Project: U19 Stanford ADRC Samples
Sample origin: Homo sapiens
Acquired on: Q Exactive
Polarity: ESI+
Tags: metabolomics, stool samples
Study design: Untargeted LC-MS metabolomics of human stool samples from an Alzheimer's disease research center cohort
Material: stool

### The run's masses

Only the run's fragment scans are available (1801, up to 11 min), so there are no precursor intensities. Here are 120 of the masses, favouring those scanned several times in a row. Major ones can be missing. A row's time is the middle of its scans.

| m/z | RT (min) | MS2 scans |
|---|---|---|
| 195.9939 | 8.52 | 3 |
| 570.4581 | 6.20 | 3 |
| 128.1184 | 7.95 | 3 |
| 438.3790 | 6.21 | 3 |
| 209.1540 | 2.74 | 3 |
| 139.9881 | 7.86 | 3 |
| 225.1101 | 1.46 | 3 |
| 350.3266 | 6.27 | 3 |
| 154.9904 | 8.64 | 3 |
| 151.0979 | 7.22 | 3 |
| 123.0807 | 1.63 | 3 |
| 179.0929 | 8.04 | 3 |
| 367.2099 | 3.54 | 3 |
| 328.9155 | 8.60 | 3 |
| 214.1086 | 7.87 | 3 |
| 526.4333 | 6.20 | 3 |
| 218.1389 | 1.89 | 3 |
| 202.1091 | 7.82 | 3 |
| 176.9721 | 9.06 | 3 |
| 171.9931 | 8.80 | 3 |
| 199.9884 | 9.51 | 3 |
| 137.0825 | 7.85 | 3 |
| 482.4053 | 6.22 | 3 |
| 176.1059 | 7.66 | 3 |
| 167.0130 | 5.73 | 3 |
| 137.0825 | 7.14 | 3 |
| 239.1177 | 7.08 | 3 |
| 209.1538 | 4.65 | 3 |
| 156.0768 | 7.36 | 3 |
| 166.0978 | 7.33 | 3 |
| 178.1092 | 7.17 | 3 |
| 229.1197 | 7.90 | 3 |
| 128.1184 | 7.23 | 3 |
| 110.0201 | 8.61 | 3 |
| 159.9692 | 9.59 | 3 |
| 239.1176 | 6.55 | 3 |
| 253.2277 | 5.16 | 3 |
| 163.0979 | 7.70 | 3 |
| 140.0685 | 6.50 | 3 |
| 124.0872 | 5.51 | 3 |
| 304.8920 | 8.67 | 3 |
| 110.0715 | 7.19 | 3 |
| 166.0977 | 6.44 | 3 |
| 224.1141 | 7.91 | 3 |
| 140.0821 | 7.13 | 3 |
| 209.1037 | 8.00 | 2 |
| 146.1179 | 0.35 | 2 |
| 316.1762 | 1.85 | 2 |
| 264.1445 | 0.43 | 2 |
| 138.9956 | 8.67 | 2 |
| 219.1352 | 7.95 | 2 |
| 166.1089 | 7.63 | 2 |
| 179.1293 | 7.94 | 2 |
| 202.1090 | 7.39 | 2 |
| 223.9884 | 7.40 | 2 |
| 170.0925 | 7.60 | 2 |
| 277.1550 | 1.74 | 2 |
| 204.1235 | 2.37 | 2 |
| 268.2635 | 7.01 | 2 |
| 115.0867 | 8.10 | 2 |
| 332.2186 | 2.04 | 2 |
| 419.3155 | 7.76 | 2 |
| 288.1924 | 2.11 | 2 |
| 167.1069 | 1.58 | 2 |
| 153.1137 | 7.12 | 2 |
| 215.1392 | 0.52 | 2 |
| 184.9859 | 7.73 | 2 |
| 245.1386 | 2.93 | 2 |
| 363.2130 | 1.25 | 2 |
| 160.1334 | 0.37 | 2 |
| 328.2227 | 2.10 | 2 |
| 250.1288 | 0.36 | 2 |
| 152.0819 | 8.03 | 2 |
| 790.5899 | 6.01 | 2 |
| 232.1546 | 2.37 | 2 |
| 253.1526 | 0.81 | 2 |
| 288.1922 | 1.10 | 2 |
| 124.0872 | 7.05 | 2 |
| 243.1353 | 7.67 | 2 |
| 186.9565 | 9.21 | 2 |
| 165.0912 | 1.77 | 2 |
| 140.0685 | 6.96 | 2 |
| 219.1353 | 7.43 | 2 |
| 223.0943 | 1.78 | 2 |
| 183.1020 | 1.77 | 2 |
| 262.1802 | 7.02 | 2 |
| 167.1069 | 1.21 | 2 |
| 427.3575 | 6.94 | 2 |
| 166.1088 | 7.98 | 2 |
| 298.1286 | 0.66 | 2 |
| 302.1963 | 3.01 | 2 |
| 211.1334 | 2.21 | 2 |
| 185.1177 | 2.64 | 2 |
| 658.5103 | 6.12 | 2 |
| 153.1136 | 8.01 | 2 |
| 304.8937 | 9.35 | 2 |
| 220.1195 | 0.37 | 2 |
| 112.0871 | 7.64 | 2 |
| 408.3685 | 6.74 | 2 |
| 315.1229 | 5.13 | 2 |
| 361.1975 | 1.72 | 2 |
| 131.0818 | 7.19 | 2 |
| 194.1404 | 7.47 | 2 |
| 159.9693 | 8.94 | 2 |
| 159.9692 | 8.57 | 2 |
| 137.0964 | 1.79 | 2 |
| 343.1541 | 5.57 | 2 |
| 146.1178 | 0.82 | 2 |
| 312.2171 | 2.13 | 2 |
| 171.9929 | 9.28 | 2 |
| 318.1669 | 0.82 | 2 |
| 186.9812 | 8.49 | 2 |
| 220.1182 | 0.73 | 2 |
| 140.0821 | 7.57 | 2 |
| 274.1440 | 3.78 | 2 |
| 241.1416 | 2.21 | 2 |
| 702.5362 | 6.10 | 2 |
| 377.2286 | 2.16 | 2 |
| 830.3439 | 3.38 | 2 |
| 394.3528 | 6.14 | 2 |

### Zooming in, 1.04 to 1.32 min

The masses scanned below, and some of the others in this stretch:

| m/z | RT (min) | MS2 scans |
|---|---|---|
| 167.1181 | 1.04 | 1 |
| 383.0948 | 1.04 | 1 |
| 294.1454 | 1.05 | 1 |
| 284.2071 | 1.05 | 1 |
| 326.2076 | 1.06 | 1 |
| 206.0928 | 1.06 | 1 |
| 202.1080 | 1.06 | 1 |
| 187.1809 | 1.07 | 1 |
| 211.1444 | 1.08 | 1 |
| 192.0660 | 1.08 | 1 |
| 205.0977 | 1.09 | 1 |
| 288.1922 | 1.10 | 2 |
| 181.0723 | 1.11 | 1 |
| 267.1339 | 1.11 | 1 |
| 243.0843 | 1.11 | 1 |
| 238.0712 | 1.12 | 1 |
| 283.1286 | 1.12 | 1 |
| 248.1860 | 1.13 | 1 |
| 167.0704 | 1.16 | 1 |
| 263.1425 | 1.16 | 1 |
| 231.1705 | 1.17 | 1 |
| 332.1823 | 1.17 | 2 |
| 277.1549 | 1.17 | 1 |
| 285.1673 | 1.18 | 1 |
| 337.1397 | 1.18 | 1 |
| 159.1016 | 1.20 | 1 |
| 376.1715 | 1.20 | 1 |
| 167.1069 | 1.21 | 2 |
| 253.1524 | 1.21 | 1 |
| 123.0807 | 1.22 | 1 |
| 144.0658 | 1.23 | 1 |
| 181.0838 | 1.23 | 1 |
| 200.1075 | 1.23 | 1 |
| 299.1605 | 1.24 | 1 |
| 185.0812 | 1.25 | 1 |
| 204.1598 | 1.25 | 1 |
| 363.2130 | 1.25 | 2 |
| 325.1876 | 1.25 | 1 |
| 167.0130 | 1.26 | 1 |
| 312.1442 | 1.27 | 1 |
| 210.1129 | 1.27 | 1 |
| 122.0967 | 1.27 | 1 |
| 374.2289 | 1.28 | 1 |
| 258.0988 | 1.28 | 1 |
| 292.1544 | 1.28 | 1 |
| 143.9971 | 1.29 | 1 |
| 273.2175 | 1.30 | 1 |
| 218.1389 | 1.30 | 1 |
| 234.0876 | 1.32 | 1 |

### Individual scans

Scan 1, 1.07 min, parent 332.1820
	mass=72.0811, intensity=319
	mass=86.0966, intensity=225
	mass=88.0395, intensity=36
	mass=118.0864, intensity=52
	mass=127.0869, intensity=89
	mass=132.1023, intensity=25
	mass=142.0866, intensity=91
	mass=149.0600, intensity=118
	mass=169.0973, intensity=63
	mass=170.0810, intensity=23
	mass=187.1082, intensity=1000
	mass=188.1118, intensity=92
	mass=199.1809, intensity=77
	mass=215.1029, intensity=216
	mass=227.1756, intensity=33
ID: [M+H]+ of C14H25N3O6; a weak lead is Asp-Val-Val, CC(C)C(NC(=O)C(NC(=O)C(N)CC(=O)O)C(C)C)C(=O)O or something close to it. Class: Polypeptides.
Peak assignments:
  72.0811 C4H10N+
  86.0966 C5H12N+
  118.0864 C5H12NO2+
  127.0869 C6H11N2O+
  142.0866 C7H12NO2+
  149.0600 C9H9O2+
  169.0973 C8H13N2O2+
  187.1082 C8H15N2O3+
  199.1809 C11H23N2O+
  215.1029 C9H15N2O4+

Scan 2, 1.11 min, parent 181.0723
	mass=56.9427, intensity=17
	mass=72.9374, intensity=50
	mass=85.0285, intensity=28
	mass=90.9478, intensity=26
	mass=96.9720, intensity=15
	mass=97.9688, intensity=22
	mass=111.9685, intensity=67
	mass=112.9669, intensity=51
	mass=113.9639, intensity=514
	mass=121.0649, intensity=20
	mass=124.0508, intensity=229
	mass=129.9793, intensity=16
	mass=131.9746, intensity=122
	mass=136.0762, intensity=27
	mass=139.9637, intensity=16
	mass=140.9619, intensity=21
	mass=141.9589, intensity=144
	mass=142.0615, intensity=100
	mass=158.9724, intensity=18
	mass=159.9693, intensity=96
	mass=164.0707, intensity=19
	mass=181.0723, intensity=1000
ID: The ion is C7H9N4O2+.

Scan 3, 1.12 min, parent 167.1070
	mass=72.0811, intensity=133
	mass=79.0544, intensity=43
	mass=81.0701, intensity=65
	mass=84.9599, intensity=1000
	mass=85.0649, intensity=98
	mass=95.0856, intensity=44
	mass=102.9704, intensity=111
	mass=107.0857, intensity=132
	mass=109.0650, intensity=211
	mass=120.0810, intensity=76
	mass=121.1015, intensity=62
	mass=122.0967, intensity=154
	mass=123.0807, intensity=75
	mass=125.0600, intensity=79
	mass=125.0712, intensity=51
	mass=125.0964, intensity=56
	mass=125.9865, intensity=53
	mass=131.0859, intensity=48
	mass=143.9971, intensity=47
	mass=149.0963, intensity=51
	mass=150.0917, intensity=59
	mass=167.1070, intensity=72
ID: Ion C10H15O2+, likely [M+H]+ of C10H14O2; structure open. Much of the strong signal is not assigned to this ion.

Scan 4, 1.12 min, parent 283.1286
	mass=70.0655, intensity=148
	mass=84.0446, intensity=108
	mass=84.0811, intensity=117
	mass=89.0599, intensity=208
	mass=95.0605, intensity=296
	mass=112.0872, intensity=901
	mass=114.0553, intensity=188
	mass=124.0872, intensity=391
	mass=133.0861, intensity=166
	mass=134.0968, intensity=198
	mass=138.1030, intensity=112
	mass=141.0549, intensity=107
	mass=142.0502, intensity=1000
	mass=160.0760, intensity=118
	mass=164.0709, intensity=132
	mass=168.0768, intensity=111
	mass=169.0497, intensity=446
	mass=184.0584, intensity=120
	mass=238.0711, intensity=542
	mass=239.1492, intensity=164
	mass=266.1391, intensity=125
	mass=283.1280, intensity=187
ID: Ion formula probably C13H19N2O5+. A better scan would help confirm this.
Peak assignments:
  70.0655 C4H8N+
  84.0446 C4H6NO+
  84.0811 C5H10N+
  89.0599 C4H9O2+
  95.0605 C5H7N2+
  114.0553 C5H8NO2+
  133.0861 C6H13O3+
  134.0968 C9H12N+
  141.0549 C7H9O3+
  142.0502 C6H8NO3+
  160.0760 C10H10NO+
  164.0709 C9H10NO2+
  169.0497 C8H9O4+
  238.0711 C11H12NO5+ (loss of C2H7N)
  283.1280 precursor

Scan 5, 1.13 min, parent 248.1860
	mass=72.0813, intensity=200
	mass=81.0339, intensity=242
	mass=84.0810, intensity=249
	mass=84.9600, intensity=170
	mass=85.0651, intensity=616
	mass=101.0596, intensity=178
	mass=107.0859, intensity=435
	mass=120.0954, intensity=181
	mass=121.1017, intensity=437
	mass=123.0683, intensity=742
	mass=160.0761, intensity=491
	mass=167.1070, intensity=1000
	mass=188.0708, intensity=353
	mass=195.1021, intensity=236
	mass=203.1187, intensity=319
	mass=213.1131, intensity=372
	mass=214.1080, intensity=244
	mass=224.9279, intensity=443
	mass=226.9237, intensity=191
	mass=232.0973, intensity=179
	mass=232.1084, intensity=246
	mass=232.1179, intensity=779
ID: Ion formula probably C12H26NO4+.
Peak assignments:
  72.0813 C4H10N+
  81.0339 C5H5O+
  84.0810 C5H10N+
  85.0651 C5H9O+
  101.0596 C5H9O2+
  107.0859 C8H11+
  121.1017 C9H13+
  123.0683 C7H9NO+•
  167.1070 C10H15O2+

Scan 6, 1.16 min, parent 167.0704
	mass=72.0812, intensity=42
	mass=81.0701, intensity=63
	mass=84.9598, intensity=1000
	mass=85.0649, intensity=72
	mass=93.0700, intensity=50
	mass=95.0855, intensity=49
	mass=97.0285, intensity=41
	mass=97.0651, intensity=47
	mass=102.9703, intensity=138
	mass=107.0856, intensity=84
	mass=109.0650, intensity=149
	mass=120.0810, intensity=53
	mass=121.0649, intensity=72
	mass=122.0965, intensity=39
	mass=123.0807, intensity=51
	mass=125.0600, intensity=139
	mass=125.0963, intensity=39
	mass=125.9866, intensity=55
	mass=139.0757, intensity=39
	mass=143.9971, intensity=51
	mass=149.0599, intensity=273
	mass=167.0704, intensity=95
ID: Ion C9H11O3+, likely [M+H]+ of C9H10O3; structure open. Much of the strong signal is not assigned to this ion.

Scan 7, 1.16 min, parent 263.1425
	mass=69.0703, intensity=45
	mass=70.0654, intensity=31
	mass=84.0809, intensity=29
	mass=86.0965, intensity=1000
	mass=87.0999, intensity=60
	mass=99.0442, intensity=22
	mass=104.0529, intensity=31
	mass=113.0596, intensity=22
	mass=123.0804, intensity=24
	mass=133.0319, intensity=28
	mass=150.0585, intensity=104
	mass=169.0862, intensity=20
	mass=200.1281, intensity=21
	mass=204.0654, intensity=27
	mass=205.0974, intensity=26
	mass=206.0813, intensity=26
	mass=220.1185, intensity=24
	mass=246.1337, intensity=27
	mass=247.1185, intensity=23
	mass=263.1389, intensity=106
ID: Ion C11H23N2O3S+, likely [M+H]+ of C11H22N2O3S; structure open.
Candidates for C11H22N2O3S [M+H]+, with the chance of each:
  Leu-met, CSCCC(NC(=O)C(N)CC(C)C)C(=O)O 0.17
  H-Ile-Met-OH, CCC(C)C(N)C(=O)NC(CCSC)C(=O)O 0.07
  not listed 0.76
Peak assignments:
  69.0703 C5H9+
  86.0965 C5H12N+
  150.0585 C5H12NO2S+

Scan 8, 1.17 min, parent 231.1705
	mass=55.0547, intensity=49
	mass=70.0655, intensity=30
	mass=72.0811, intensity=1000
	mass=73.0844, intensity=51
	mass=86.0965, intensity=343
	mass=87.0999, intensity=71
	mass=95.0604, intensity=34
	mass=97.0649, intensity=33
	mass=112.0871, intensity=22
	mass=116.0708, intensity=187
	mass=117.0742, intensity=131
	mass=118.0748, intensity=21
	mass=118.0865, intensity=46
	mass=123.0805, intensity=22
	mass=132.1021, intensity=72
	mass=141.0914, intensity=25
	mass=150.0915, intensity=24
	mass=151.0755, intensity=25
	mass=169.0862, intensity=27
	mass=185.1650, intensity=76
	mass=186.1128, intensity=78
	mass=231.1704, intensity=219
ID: Formula C11H22N2O3, ion [M+H]+. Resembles ValylIsoleucine (CCC(C)C(NC(=O)C(N)C(C)C)C(=O)O) but not peak for peak; possibly an isomer.
Peak assignments:
  55.0547 C4H7+
  70.0655 C4H8N+
  72.0811 C4H10N+
  86.0965 C5H12N+
  116.0708 C5H10NO2+
  132.1021 C6H14NO2+ (loss of C5H9NO)
  185.1650 C10H21N2O+ (loss of CH2O2)
  231.1704 precursor

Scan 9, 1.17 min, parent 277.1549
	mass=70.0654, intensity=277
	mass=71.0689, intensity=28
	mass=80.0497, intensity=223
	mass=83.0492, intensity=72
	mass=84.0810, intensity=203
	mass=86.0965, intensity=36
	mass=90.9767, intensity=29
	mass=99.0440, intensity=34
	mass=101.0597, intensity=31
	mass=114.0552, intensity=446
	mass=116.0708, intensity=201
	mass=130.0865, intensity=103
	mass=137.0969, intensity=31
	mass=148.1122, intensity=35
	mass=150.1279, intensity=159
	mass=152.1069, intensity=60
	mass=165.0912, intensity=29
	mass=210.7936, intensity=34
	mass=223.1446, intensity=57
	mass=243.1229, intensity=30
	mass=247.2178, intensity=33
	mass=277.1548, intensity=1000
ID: [M]+ of C15H21N2O3; best candidate, uncertain: O=C(O)C1CCCN1C(=O)CCCC[n+]1ccccc1. Class: Carboxylic acids and derivatives.
Candidates for C15H21N2O3 [M]+, with the chance of each:
  O=C(O)C1CCCN1C(=O)CCCC[n+]1ccccc1 0.65
  not listed 0.35
Peak assignments:
  70.0654 C4H8N+
  80.0497 C5H6N+
  83.0492 C5H7O+
  84.0810 C5H10N+
  86.0965 C5H12N+
  99.0440 C5H7O2+
  101.0597 C5H9O2+
  114.0552 C5H8NO2+
  116.0708 C5H10NO2+
  130.0865 C6H12NO2+
  137.0969 C9H13O+
  148.1122 C10H14N+
  150.1279 C10H16N+
  152.1069 C9H14NO+
  165.0912 C10H13O2+
  223.1446 C12H19N2O2+ (loss of C3H2O)
  277.1548 precursor

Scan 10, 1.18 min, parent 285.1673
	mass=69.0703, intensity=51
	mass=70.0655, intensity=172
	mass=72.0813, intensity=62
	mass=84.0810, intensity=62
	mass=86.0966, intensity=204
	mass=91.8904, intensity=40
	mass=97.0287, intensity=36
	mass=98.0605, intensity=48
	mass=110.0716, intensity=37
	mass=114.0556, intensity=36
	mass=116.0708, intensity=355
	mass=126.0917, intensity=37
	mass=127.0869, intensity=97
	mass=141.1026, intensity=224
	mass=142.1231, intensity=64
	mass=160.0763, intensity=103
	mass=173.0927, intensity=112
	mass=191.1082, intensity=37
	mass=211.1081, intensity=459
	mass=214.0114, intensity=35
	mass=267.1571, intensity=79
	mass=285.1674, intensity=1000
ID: Losses from the precursor: H2O to 267.1571. Formula candidates: C11H21N6O3+, score 0.88. Top candidate: [M+H]+ of C11H20N6O3. If C11H21N6O3+: assigned product ions: 267.1571 C11H19N6O2+, 173.0927 C7H13N2O3+, 142.1231 C8H16NO+, 141.1026 C7H13N2O+, 127.0869 C6H11N2O+, 126.0917 C7H12NO+, 116.0708 C5H10NO2+, 114.0556 C5H8NO2+, 110.0716 C5H8N3+, 98.0605 C5H8NO+, 97.0287 C5H5O2+, 86.0966 C5H12N+, 84.0810 C5H10N+, 72.0813 C4H10N+, 70.0655 C4H8N+, 69.0703 C5H9+. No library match.

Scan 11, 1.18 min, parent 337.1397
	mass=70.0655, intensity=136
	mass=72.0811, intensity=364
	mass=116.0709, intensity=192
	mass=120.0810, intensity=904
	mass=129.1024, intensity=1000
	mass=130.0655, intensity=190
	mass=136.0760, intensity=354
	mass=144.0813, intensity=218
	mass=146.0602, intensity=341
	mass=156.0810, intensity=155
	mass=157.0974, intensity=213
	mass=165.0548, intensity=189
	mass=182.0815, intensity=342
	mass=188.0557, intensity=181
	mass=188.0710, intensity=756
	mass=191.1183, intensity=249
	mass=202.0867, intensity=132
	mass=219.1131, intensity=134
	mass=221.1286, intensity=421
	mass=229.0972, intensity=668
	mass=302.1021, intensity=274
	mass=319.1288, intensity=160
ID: Ion C16H21N2O6+, likely [M+H]+ of C16H20N2O6; structure open. A better scan would help confirm this.
Candidates for C16H20N2O6 [M+H]+, with the chance of each:
  NC(Cc1cn(C2OCC(O)C(O)C2O)c2ccccc12)C(=O)O 0.08
  NC(Cc1c(C2OCC(O)C(O)C2O)[nH]c2ccccc12)C(=O)O 0.07
  NC(Cc1cn(C2OC(CO)C(O)C2O)c2ccccc12)C(=O)O (in silico) 0.05
  O=C(O)C1Cc2c([nH]c3ccccc23)C(C(O)C(O)C(O)CO)N1 0.05
  not listed 0.75
Peak assignments:
  70.0655 C4H8N+
  72.0811 C4H10N+
  116.0709 C5H10NO2+
  120.0810 C8H10N+
  129.1024 C6H13N2O+
  130.0655 C9H8N+
  136.0760 C8H10NO+
  144.0813 C10H10N+
  146.0602 C9H8NO+
  156.0810 C11H10N+
  157.0974 C7H13N2O2+
  165.0548 C9H9O3+
  182.0815 C9H12NO3+
  188.0557 C7H10NO5+
  188.0710 C11H10NO2+
  191.1183 C11H15N2O+
  202.0867 C12H12NO2+
  219.1131 C12H15N2O2+
  221.1286 C12H17N2O2+
  229.0972 C13H13N2O2+
  302.1021 C16H16NO5+ (loss of H2O + NH3)
  319.1288 C16H19N2O5+ (loss of H2O)

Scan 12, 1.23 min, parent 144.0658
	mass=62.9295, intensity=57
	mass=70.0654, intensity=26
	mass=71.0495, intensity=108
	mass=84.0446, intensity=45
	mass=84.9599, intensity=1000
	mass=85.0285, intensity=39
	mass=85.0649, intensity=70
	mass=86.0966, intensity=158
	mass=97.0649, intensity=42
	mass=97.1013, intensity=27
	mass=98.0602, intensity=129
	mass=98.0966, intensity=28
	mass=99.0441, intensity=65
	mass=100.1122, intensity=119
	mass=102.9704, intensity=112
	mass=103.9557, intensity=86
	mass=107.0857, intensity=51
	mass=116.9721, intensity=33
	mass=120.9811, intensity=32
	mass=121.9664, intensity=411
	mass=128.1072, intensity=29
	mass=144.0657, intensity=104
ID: The ion is C6H10NO3+. Another ion of the same compound would help confirm this. Much of the strong signal is not assigned to this ion.

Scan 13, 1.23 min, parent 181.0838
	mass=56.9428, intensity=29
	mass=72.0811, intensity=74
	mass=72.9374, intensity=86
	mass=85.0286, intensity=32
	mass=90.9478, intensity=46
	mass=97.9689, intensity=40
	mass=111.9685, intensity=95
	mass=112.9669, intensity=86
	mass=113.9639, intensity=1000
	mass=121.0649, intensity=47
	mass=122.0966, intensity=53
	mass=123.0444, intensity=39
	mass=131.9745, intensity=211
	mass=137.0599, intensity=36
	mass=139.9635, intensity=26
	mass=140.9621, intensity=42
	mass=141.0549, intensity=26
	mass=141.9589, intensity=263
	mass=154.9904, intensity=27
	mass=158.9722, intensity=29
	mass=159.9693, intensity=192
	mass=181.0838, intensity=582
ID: The ion is C8H14NaO3+. Another ion of the same compound would help confirm this. Much of the strong signal is not assigned to this ion.

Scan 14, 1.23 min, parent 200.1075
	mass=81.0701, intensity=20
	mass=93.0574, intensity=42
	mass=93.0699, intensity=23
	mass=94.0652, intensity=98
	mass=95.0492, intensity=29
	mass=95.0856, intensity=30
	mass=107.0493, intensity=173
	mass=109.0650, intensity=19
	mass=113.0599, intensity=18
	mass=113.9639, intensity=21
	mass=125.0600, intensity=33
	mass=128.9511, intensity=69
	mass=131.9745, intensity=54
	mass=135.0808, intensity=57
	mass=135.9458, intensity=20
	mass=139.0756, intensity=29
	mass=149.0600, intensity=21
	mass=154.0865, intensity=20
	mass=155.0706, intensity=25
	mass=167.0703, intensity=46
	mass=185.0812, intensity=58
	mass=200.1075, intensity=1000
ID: Ion C13H14NO+, likely [M+H]+ of C13H13NO; structure open.
Candidates for C13H13NO [M+H]+, with the chance of each:
  4-(2-pyridin-2-ylethyl)phenol, Oc1ccc(CCc2ccccn2)cc1 0.11
  not listed 0.89
Peak assignments:
  81.0701 C6H9+
  93.0574 C6H7N+•
  93.0699 C7H9+
  94.0652 C6H8N+
  95.0492 C6H7O+
  95.0856 C7H11+
  107.0493 C7H7O+ (loss of C6H7N)
  109.0650 C7H9O+ (loss of C6H5N)
  135.0808 C9H11O+ (loss of C4H3N)
  200.1075 precursor

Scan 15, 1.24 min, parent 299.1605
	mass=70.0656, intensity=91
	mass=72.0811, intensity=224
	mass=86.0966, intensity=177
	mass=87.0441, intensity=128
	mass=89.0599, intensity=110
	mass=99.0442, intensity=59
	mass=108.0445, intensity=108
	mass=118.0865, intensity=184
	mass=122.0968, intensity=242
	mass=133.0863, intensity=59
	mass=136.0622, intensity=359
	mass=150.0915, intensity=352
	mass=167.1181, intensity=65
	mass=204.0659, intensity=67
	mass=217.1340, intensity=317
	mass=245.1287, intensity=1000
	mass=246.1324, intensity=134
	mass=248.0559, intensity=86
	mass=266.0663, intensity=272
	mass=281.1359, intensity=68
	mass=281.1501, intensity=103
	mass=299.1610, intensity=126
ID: Ion formula probably C14H23N2O5+.
Peak assignments:
  70.0656 C4H8N+
  72.0811 C4H10N+
  86.0966 C5H12N+
  87.0441 C4H7O2+
  89.0599 C4H9O2+
  99.0442 C5H7O2+
  108.0445 C6H6NO+
  118.0865 C5H12NO2+
  122.0968 C8H12N+
  133.0863 C6H13O3+
  150.0915 C9H12NO+
  167.1181 C9H15N2O+
  204.0659 C11H10NO3+
  217.1340 C13H17N2O+
  245.1287 C14H17N2O2+ (loss of 3 H2O)
  281.1501 C14H21N2O4+ (loss of H2O)
  299.1610 precursor

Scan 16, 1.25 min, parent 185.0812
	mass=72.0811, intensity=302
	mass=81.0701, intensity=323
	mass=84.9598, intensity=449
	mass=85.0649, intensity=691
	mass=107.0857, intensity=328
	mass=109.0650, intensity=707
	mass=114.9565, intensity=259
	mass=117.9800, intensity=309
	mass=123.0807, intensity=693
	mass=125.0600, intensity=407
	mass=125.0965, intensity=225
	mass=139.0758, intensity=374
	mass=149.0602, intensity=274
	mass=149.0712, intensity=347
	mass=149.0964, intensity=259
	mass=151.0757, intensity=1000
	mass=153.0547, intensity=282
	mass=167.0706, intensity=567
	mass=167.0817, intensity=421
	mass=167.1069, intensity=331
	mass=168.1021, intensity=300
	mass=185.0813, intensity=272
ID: Ion C9H13O4+, likely [M+H]+ of C9H12O4; structure open.
Peak assignments:
  81.0701 C6H9+
  85.0649 C5H9O+
  107.0857 C8H11+ (loss of CH2O4)
  109.0650 C7H9O+ (loss of C2H4O3)
  123.0807 C8H11O+ (loss of CH2O3)
  125.0600 C7H9O2+ (loss of C2H4O2)
  139.0758 C8H11O2+ (loss of CH2O2)
  149.0602 C9H9O2+ (loss of 2 H2O)
  153.0547 C8H9O3+ (loss of CH4O)
  167.0706 C9H11O3+ (loss of H2O)
  185.0813 precursor

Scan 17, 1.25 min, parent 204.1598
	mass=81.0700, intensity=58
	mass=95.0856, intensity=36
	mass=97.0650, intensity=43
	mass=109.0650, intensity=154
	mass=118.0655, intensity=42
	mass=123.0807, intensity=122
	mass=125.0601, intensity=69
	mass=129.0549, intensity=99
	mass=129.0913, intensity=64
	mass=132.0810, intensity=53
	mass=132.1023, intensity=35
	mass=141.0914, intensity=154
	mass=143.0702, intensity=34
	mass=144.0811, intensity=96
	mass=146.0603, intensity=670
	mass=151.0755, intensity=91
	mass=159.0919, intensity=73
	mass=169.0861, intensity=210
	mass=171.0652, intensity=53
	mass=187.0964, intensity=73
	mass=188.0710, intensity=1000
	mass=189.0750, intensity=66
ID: Ion formula probably C10H22NO3+. This spectrum alone may not be enough to confirm it. Much of the strong signal is not assigned to this ion.

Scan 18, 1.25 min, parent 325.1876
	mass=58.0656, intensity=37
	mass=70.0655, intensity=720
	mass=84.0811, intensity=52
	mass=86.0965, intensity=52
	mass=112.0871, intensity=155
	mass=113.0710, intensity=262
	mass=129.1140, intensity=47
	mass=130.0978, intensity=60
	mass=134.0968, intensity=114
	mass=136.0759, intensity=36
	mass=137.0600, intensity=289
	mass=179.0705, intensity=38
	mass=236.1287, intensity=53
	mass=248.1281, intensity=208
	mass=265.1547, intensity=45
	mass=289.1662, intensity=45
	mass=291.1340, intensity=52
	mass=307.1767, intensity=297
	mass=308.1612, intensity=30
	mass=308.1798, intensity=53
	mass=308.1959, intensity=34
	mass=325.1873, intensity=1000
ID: The ion is C15H25N4O4+.
Candidates for C15H24N4O4 [M+H]+, with the chance of each:
  COc1cc(CCC(=O)NCCC(O)CNC(=N)N)ccc1O (in silico) 0.13
  not listed 0.87
Peak assignments:
  58.0656 C3H8N+
  70.0655 C4H8N+
  84.0811 C5H10N+
  86.0965 C5H12N+
  112.0871 C5H10N3+
  113.0710 C5H9N2O+
  129.1140 C5H13N4+
  130.0978 C5H12N3O+
  134.0968 C9H12N+
  136.0759 C8H10NO+
  137.0600 C8H9O2+
  179.0705 C10H11O3+
  236.1287 C13H18NO3+ (loss of C2H7N3O)
  248.1281 C14H18NO3+ (loss of CH7N3O)
  265.1547 C14H21N2O3+ (loss of CH4N2O)
  289.1662 C15H21N4O2+ (loss of 2 H2O)
  307.1767 C15H23N4O3+ (loss of H2O)
  308.1612 C15H22N3O4+ (loss of NH3)
  325.1873 precursor

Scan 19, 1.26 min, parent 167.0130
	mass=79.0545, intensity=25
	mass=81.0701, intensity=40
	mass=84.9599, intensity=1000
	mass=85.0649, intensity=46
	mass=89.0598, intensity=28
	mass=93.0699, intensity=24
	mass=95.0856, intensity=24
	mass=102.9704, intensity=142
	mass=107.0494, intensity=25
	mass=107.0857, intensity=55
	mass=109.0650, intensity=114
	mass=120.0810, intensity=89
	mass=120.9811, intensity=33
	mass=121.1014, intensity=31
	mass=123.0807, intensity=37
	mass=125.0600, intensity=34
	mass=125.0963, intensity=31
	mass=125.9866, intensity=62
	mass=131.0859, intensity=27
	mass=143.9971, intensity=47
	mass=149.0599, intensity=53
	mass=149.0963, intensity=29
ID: Likely calcium adduct ion: CaC5H7N2O2+.

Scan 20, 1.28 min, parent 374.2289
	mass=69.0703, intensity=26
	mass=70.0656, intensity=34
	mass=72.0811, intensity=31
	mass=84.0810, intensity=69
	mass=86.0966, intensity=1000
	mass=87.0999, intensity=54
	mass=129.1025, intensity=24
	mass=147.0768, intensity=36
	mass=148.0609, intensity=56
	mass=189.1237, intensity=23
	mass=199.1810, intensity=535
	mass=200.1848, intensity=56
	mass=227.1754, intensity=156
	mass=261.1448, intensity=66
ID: [M+H]+ of C17H31N3O6; a weak lead is Ile-Ile-Glu, CCC(C)C(N)C(=O)NC(C(=O)NC(CCC(=O)O)C(=O)O)C(C)CC or something close to it.
Candidates for C17H31N3O6 [M+H]+, with the chance of each:
  Ile-Ile-Glu, CCC(C)C(N)C(=O)NC(C(=O)NC(CCC(=O)O)C(=O)O)C(C)CC 0.16
  Leu-Leu-Glu, CC(C)CC(N)C(=O)NC(CC(C)C)C(=O)NC(CCC(=O)O)C(=O)O 0.10
  Ile-Leu-Glu, CCC(C)C(N)C(=O)NC(CC(C)C)C(=O)NC(CCC(=O)O)C(=O)O 0.07
  Leu-Ile-Glu, CCC(C)C(NC(=O)C(N)CC(C)C)C(=O)NC(CCC(=O)O)C(=O)O 0.05
  not listed 0.62
Peak assignments:
  84.0810 C5H10N+
  86.0966 C5H12N+
  148.0609 C5H10NO4+
  199.1810 C11H23N2O+
  227.1754 C12H23N2O2+
  261.1448 C11H21N2O5+

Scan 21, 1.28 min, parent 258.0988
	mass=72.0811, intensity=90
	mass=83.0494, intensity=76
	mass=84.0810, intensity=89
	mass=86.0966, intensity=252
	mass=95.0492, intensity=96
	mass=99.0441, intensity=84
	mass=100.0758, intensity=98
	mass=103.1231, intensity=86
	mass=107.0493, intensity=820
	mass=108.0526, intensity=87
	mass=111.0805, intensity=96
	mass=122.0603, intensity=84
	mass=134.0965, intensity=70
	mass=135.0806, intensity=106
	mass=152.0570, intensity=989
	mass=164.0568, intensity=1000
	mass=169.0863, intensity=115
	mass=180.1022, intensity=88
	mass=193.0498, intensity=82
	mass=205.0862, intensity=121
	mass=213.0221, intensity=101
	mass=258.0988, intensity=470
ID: Ion formula probably C12H12N5O2+.
Peak assignments:
  83.0494 C5H7O+
  95.0492 C6H7O+
  99.0441 C5H7O2+
  107.0493 C7H7O+
  122.0603 C7H8NO+
  134.0965 C9H12N+
  135.0806 C9H11O+
  152.0570 C5H6N5O+
  164.0568 C6H6N5O+ (loss of C6H6O)
  258.0988 precursor

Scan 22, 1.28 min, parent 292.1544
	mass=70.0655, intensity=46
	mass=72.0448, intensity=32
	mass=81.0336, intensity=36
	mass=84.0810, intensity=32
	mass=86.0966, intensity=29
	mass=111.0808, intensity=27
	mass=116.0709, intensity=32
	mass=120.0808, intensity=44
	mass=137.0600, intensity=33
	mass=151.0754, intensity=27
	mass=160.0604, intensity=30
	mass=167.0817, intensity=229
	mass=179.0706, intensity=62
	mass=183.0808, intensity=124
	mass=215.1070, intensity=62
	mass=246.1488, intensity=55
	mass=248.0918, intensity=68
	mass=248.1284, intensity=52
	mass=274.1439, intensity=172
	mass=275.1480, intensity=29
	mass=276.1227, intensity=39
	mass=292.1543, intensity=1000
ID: The ion is C16H22NO4+.
Peak assignments:
  70.0655 C4H8N+
  72.0448 C3H6NO+
  81.0336 C5H5O+
  84.0810 C5H10N+
  86.0966 C5H12N+
  111.0808 C7H11O+
  116.0709 C5H10NO2+
  120.0808 C8H10N+
  137.0600 C8H9O2+
  151.0754 C9H11O2+
  160.0604 C6H10NO4+
  179.0706 C10H11O3+
  183.0808 C13H11O+
  215.1070 C14H15O2+ (loss of C2H7NO2)
  246.1488 C15H20NO2+ (loss of CH2O2)
  248.0918 C13H14NO4+ (loss of C3H8)
  248.1284 C14H18NO3+ (loss of C2H4O)
  274.1439 C16H20NO3+ (loss of H2O)
  276.1227 C15H18NO4+ (loss of CH4)
  292.1543 precursor

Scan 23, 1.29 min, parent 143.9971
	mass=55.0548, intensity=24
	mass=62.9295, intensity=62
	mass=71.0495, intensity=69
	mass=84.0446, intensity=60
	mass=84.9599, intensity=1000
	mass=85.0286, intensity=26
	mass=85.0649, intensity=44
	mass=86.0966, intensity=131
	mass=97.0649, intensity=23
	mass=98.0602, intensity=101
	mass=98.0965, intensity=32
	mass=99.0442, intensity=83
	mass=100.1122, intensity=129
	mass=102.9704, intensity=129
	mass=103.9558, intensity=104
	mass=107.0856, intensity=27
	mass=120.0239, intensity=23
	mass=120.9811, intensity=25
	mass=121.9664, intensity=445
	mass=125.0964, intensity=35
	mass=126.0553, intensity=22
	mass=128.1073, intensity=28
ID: Formula: undetermined. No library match.

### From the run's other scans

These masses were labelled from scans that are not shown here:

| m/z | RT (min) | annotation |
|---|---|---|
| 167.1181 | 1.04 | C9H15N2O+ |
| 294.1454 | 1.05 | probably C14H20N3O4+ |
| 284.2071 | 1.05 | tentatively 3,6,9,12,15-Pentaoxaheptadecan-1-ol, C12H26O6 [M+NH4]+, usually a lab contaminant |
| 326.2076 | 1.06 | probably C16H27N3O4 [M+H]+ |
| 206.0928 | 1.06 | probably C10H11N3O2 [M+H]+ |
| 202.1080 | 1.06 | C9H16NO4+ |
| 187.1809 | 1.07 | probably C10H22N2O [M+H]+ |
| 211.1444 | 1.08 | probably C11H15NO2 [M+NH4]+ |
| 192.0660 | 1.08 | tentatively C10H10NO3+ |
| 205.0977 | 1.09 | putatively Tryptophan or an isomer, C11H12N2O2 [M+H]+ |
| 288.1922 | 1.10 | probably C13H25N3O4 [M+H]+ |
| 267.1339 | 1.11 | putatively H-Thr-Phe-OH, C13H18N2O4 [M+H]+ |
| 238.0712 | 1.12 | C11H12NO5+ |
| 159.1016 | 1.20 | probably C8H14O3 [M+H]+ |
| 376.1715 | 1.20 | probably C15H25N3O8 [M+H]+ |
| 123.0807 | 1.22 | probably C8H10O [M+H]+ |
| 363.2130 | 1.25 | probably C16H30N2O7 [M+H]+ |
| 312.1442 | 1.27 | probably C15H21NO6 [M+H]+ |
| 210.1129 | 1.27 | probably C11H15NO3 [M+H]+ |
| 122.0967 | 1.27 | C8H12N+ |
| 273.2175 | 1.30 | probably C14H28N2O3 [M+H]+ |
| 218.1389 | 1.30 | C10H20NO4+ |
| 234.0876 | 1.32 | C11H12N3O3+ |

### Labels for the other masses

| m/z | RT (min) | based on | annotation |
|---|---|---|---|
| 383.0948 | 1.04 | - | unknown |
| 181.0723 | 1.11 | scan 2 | probably C7H9N4O2+ |
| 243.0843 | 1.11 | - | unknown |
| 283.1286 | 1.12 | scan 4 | tentatively C13H19N2O5+ |
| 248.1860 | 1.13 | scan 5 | tentatively C12H26NO4+ |
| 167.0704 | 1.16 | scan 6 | probably C9H10O3 [M+H]+ (the spectrum may be mixed) |
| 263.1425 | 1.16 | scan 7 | probably C11H22N2O3S [M+H]+ |
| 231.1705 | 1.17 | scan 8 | tentatively ValylIsoleucine or an isomer, C11H22N2O3 [M+H]+ |
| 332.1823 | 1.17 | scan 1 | tentatively Asp-Val-Val or an isomer, C14H25N3O6 [M+H]+ |
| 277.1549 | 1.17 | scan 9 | tentatively O=C(O)C1CCCN1C(=O)CCCC[n+]1ccccc1, C15H21N2O3 [M]+ |
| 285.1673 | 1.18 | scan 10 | unknown |
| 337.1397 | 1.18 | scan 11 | probably C16H20N2O6 [M+H]+ |
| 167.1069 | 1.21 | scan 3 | probably C10H14O2 [M+H]+ (the spectrum may be mixed) |
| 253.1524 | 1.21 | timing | probably [M+Na]+ of the molecule that gives 231.1705 (tentatively ValylIsoleucine or an isomer) |
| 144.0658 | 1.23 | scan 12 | probably C6H10NO3+ (the spectrum may be mixed) |
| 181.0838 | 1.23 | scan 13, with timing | probably [M+Na]+ of the molecule that gives 159.1016 (C8H14O3) |
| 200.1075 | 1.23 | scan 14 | probably C13H13NO [M+H]+ |
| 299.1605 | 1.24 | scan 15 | tentatively C14H23N2O5+ |
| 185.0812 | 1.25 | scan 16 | probably C9H12O4 [M+H]+ |
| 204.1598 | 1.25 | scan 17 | tentatively C10H22NO3+ (the spectrum may be mixed) |
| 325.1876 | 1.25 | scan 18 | C15H25N4O4+ |
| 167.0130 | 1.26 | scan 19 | probably a calcium adduct ion |
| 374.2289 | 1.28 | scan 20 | tentatively Ile-Ile-Glu or an isomer, C17H31N3O6 [M+H]+ |
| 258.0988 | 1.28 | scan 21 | tentatively C12H12N5O2+ |
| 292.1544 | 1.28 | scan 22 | C16H22NO4+ |
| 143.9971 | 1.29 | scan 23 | unknown |

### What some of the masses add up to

- At 1.17 min, 2 masses probably come from one molecule, tentatively ValylIsoleucine or an isomer (C11H22N2O3): 231.1705 [M+H]+ and 253.1524 [M+Na]+.
- At 1.20 min, 2 masses probably come from one molecule, C8H14O3: 159.1016 [M+H]+ and 181.0838 [M+Na]+.